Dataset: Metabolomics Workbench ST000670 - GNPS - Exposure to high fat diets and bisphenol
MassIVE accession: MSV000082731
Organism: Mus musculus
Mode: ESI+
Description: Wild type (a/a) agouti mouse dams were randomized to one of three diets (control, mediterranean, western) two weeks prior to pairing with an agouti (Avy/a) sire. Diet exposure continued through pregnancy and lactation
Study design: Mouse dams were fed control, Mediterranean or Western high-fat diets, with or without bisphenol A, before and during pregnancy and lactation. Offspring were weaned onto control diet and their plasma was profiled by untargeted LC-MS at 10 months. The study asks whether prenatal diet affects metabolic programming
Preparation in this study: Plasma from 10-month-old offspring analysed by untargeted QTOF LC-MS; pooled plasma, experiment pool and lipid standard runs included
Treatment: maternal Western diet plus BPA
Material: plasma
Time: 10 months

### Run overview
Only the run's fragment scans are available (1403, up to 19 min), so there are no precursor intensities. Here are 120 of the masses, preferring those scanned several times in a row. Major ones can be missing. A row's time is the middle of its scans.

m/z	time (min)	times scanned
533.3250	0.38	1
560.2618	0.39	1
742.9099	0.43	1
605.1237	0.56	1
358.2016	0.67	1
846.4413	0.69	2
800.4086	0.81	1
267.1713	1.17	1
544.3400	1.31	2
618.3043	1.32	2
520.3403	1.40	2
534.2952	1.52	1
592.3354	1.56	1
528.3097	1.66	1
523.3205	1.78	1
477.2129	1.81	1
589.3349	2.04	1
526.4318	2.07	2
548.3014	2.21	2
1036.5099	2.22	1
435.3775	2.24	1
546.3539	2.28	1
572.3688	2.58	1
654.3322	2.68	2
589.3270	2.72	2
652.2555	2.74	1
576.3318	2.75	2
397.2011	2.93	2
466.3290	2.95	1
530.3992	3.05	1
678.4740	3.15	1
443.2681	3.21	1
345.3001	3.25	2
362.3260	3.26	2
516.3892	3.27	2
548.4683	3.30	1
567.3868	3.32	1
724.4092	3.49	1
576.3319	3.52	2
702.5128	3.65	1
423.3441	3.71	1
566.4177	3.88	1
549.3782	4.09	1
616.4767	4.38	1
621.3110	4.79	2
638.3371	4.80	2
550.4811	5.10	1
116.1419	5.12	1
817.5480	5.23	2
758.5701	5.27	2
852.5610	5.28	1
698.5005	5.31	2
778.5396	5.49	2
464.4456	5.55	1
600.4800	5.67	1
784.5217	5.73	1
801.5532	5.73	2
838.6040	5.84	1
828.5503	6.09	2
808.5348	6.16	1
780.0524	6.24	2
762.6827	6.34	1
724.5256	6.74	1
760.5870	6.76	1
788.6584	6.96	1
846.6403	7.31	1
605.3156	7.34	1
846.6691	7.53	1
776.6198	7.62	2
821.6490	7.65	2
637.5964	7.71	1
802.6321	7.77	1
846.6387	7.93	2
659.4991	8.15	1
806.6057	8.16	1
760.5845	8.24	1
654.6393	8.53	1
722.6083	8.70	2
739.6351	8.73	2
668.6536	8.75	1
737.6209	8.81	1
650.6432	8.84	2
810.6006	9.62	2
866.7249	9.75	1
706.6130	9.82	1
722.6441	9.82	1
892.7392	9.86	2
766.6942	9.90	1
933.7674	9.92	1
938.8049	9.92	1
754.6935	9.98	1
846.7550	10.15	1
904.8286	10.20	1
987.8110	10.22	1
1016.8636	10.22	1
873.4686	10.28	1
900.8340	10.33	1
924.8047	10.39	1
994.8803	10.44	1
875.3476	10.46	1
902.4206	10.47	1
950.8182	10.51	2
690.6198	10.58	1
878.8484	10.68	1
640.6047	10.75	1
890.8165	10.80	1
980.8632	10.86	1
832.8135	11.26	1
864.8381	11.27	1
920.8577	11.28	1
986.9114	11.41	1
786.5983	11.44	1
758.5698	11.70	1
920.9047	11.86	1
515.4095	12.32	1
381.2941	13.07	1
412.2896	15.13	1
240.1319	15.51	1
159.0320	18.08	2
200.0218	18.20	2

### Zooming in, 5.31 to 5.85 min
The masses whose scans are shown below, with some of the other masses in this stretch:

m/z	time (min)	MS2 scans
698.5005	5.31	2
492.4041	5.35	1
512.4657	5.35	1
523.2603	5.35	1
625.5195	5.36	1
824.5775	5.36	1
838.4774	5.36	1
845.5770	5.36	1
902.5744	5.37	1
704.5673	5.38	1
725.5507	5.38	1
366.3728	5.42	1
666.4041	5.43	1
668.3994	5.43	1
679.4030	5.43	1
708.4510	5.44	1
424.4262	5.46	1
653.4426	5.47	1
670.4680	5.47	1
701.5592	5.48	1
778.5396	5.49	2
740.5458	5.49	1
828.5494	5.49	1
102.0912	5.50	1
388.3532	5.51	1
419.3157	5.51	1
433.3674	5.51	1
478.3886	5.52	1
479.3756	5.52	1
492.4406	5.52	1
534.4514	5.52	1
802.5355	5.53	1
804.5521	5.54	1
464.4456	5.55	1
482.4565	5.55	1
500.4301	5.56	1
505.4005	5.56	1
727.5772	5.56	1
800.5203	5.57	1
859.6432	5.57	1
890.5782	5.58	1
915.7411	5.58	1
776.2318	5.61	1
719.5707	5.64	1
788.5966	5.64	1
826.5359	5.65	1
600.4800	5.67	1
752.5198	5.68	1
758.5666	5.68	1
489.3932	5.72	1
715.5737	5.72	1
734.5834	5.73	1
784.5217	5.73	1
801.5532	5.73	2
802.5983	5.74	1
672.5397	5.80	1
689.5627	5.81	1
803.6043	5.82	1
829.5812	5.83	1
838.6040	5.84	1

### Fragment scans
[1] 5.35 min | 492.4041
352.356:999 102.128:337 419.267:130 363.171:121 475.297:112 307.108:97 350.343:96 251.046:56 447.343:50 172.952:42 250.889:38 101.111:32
Tentative composition C30H54NO4+. This scan alone may not settle the call.
Assigned peaks:
- 352.356 = C23H46NO+
- 350.343 = C23H44NO+
- 102.128 = C6H16N+

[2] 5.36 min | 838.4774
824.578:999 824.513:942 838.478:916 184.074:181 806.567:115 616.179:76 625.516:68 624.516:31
Tentative composition C48H69KN3O7+. Another ion of the same compound would help confirm this. Much of the strong signal is not assigned to this ion.

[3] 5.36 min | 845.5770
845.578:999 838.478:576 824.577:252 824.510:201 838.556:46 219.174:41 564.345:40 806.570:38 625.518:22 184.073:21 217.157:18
Tentative composition C48H82N2O8P+. Another ion of the same compound would help confirm this. Much of the strong signal is not assigned to this ion.

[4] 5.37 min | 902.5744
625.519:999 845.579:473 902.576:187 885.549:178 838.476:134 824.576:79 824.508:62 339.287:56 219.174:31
Composition C47H85NO13P+; not identified further. Class: Glycerophospholipids.
Assigned peaks:
- 902.576 = C47H85NO13P+ precursor
- 885.549 = C47H82O13P+ (NH3 lost)
- 845.579 = C45H84NO11P+•
- 824.576 = C46H83NO9P+ (CH2O4 lost)
- 824.508 = C44H75NO11P+
- 339.287 = C21H39O3+

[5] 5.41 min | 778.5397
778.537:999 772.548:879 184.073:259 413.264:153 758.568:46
Tentative composition C44H77NO8P+.

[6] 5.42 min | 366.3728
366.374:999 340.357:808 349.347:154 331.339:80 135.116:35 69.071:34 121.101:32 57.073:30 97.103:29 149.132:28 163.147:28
Tentatively the lipid FA 24:1 amide (C24H47NO, [M+H]+).
Assigned peaks:
- 366.374 = C24H48NO+ precursor
- 349.347 = C24H45O+ (NH3 lost)
- 340.357 = C22H46NO+ (C2H2 lost)
- 331.339 = C24H43+ (H2O + NH3 lost)
- 135.116 = C10H15+

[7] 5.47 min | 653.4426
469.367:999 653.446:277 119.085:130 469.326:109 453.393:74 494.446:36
Tentative composition C40H61O7+. Another ion of the same compound would help confirm this.
Assigned peaks:
- 653.446 = C40H61O7+ precursor
- 469.367 = C31H49O3+
- 453.393 = C28H53O4+
- 119.085 = C9H11+

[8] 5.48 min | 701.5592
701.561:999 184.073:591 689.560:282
Lipid SM 34:2;O2 (C39H77N2O6P, [M+H]+); chains and positions are not fixed.
Assigned peaks:
- 701.561 = C39H78N2O6P+ precursor
- 184.073 = C5H15NO4P+

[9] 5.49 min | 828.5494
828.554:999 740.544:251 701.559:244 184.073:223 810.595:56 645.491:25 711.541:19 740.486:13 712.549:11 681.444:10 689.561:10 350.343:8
Tentative composition C48H79NO8P+. This scan alone may not settle the call.

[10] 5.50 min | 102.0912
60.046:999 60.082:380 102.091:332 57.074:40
Tentative composition C5H12NO+.

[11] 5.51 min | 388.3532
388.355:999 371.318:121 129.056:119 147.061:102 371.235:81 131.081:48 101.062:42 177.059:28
Small ions: 131.081 C5H11N2O2+, 129.056 C6H9O3+. Formula: undetermined. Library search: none.

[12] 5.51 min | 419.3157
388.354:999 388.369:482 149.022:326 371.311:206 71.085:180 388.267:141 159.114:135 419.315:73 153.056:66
Composition C26H43O4+; not identified further. Another ion of the same compound would help confirm this.

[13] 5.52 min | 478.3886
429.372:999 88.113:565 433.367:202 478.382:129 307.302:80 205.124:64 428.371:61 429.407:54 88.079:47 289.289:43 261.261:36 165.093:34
Tentative composition C29H52NO4+.

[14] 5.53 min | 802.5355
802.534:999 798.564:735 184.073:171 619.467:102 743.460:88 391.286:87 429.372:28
Tentative composition C44H78NNaO8P+.

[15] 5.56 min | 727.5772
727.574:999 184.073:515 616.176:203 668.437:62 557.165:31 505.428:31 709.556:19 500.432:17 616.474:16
Lipid: SM 36:3;O2 (C41H79N2O6P, [M+H]+).
Assigned peaks:
- 727.574 = C41H80N2O6P+ precursor
- 184.073 = C5H15NO4P+

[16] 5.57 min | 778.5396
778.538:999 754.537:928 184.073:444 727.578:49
Composition C44H77NO8P+; not identified further.

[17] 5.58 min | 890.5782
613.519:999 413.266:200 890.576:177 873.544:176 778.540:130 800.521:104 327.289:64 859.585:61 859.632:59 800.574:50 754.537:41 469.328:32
[M+NH4]+ of PI 37:4, C46H81O13P (rule-based lipid annotation).
Assigned peaks:
- 890.576 = C46H85NO13P+ precursor
- 873.544 = C46H82O13P+ (NH3 lost)
- 613.519 = C40H69O4+
- 327.289 = C20H39O3+

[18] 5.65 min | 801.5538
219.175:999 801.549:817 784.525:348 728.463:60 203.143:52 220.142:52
[M+NH4]+ of C48H69N3O6; best candidate, uncertain: Irganox 3114, CC(C)(C)c1cc(Cn2c(=O)n(Cc3cc(C(C)(C)C)c(O)c(C(C)(C)C)c3)c(=O)n(Cc3cc(C(C)(C)C)c(O)c(C(C)(C)C)c3)c2=O)cc(C(C)(C)C)c1O. Class: Benzene and substituted derivatives.
Ranked candidates for C48H69N3O6 [M+NH4]+:
- Irganox 3114, CC(C)(C)c1cc(Cn2c(=O)n(Cc3cc(C(C)(C)C)c(O)c(C(C)(C)C)c3)c(=O)n(Cc3cc(C(C)(C)C)c(O)c(C(C)(C)C)c3)c2=O)cc(C(C)(C)C)c1O, p=0.66
- not listed, p=0.34
Assigned peaks:
- 801.549 = C48H73N4O6+ precursor
- 784.525 = C48H70N3O6+ (NH3 lost)
- 728.463 = C44H62N3O6+ (C4H11N lost)
- 219.175 = C15H23O+
- 203.143 = C14H19O+

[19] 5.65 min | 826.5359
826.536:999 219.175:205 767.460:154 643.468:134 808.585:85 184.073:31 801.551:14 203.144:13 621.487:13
Ion C46H78NNaO8P+, likely [M+Na]+ of C46H78NO8P; structure open.
Assigned peaks:
- 826.536 = C46H78NNaO8P+ precursor
- 767.460 = C43H69NaO8P+ (C3H9N lost)
- 219.175 = C15H23O+
- 203.144 = C14H19O+

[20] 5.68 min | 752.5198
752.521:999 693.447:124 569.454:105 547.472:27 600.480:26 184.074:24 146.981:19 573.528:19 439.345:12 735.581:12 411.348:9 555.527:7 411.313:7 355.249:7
Ion C40H76NNaO8P+, likely [M+Na]+ of C40H76NO8P; structure open. Class: Glycerophospholipids.
Assigned peaks:
- 752.521 = C40H76NNaO8P+ precursor
- 693.447 = C37H67NaO8P+ (C3H9N lost)
- 573.528 = C38H69O3+
- 355.249 = C20H35O5+
- 146.981 = C2H5NaO4P+

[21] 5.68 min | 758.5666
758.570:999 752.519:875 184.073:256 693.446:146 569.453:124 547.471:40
Composition C42H81NO8P+; not identified further. This scan alone may not settle the call.

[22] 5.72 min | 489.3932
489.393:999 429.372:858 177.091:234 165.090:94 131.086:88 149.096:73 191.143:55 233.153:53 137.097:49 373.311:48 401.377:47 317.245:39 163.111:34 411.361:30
Composition C31H53O4+; not identified further.
Assigned peaks:
- 489.393 = C31H53O4+ precursor
- 429.372 = C29H49O2+ (C2H4O2 lost)
- 401.377 = C28H49O+ (C3H4O3 lost)
- 373.311 = C25H41O2+
- 233.153 = C15H21O2+
- 191.143 = C13H19O+
- 177.091 = C11H13O2+
- 165.090 = C10H13O2+
- 149.096 = C10H13O+
- 137.097 = C9H13O+
- 131.086 = C10H11+

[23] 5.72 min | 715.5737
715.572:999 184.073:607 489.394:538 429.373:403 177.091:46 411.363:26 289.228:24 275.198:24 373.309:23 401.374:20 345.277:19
sphingomyelin; SM 35:2;O2; C40H79N2O6P; [M+H]+. Only the total of carbons and double bonds is known.
Assigned peaks:
- 715.572 = C40H80N2O6P+ precursor
- 184.073 = C5H15NO4P+
- 177.091 = C11H13O2+

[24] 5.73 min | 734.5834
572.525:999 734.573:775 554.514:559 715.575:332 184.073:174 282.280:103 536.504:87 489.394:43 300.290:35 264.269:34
Ion C40H80NO10+, likely [M+H]+ of C40H79NO10; structure open.
Assigned peaks:
- 734.573 = C40H80NO10+ precursor
- 572.525 = C34H70NO5+
- 554.514 = C34H68NO4+
- 536.504 = C34H66NO3+
- 282.280 = C18H36NO+

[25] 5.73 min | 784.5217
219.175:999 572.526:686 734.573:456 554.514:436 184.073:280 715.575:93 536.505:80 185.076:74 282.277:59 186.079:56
Elutes with scan 18, and the two masses fit one molecule, C48H69N3O6, as [M+NH4]+ there and [M+H]+ here. So this ion is probably C48H70N3O6+.

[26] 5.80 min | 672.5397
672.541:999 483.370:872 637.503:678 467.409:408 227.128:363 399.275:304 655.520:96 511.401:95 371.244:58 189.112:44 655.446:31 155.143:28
Tentative composition C38H74NO8+.
Assigned peaks:
- 672.541 = C38H74NO8+ precursor
- 655.520 = C38H71O8+ (NH3 lost)
- 637.503 = C38H69O7+ (H2O + NH3 lost)
- 511.401 = C30H55O6+
- 483.370 = C28H51O6+
- 467.409 = C29H55O4+
- 399.275 = C22H39O6+
- 371.244 = C20H35O6+
- 227.128 = C12H19O4+
- 189.112 = C9H17O4+

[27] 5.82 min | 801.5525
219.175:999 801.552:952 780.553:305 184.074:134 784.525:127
[M+NH4]+ of C48H69N3O6; best candidate, uncertain: Irganox 3114, CC(C)(C)c1cc(Cn2c(=O)n(Cc3cc(C(C)(C)C)c(O)c(C(C)(C)C)c3)c(=O)n(Cc3cc(C(C)(C)C)c(O)c(C(C)(C)C)c3)c2=O)cc(C(C)(C)C)c1O. This scan alone may not settle the call.
Ranked candidates for C48H69N3O6 [M+NH4]+:
- Irganox 3114, CC(C)(C)c1cc(Cn2c(=O)n(Cc3cc(C(C)(C)C)c(O)c(C(C)(C)C)c3)c(=O)n(Cc3cc(C(C)(C)C)c(O)c(C(C)(C)C)c3)c2=O)cc(C(C)(C)C)c1O, p=0.62
- not listed, p=0.38
Assigned peaks:
- 801.552 = C48H73N4O6+ precursor
- 784.525 = C48H70N3O6+ (NH3 lost)
- 219.175 = C15H23O+

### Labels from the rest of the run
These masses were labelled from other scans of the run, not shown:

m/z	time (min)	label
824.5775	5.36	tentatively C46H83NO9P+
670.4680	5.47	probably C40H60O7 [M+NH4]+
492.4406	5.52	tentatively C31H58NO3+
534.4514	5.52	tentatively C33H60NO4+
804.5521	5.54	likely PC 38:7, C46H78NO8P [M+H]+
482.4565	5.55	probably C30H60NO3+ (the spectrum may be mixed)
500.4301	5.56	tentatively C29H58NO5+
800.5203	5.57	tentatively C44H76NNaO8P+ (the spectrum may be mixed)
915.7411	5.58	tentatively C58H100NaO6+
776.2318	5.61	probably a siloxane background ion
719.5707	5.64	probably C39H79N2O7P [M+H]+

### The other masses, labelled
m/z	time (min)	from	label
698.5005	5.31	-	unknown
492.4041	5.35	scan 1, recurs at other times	tentatively C30H54NO4+ (perhaps background, or a peak's tail)
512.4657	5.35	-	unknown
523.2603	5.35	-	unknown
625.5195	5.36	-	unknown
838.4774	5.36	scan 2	tentatively C48H69KN3O7+ (the spectrum may be mixed)
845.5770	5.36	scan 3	tentatively C48H82N2O8P+ (the spectrum may be mixed)
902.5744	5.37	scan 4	C47H85NO13P+
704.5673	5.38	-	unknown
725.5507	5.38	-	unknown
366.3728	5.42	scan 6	tentatively FA 24:1 amide, C24H47NO [M+H]+, usually a lab contaminant
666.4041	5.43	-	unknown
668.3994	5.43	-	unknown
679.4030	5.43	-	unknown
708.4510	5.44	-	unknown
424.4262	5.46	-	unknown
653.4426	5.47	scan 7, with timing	probably [M+H]+ of the molecule that gives 670.4680 (C40H60O7)
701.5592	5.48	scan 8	SM 34:2;O2, C39H77N2O6P [M+H]+
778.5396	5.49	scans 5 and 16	tentatively C44H77NO8P+
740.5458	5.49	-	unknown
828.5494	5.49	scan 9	tentatively C48H79NO8P+
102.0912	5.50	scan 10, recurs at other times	tentatively C5H12NO+ (perhaps background, or a peak's tail)
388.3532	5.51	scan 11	unknown
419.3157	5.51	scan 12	probably C26H43O4+
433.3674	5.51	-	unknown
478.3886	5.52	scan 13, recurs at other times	tentatively C29H52NO4+ (perhaps background, or a peak's tail)
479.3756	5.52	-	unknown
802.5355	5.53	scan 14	tentatively C44H78NNaO8P+
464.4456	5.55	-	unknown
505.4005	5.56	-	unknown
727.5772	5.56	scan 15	SM 36:3;O2, C41H79N2O6P [M+H]+
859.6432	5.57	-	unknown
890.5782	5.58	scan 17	PI 37:4, C46H81O13P [M+NH4]+
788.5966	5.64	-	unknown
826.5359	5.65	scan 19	probably C46H78NO8P [M+Na]+
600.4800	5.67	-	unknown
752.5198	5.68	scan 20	probably C40H76NO8P [M+Na]+
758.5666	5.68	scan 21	probably C42H81NO8P+
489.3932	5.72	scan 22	C31H53O4+
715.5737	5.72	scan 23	SM 35:2;O2, C40H79N2O6P [M+H]+
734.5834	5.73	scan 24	probably C40H79NO10 [M+H]+
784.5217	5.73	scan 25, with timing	probably [M+H]+ of the molecule that gives 801.5532 (tentatively Irganox 3114), usually a lab contaminant
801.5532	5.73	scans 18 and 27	tentatively Irganox 3114, C48H69N3O6 [M+NH4]+, usually a lab contaminant
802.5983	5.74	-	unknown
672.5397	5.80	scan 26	tentatively C38H74NO8+
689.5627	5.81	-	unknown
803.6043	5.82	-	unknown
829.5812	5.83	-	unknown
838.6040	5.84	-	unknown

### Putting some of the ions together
- At 5.47 min, 2 masses probably come from one molecule, C40H60O7: 670.4680 [M+NH4]+ and 653.4426 [M+H]+.
- At 5.73 min, 2 masses probably come from one molecule, tentatively Irganox 3114 (C48H69N3O6), usually a lab contaminant: 801.5532 [M+NH4]+ and 784.5217 [M+H]+.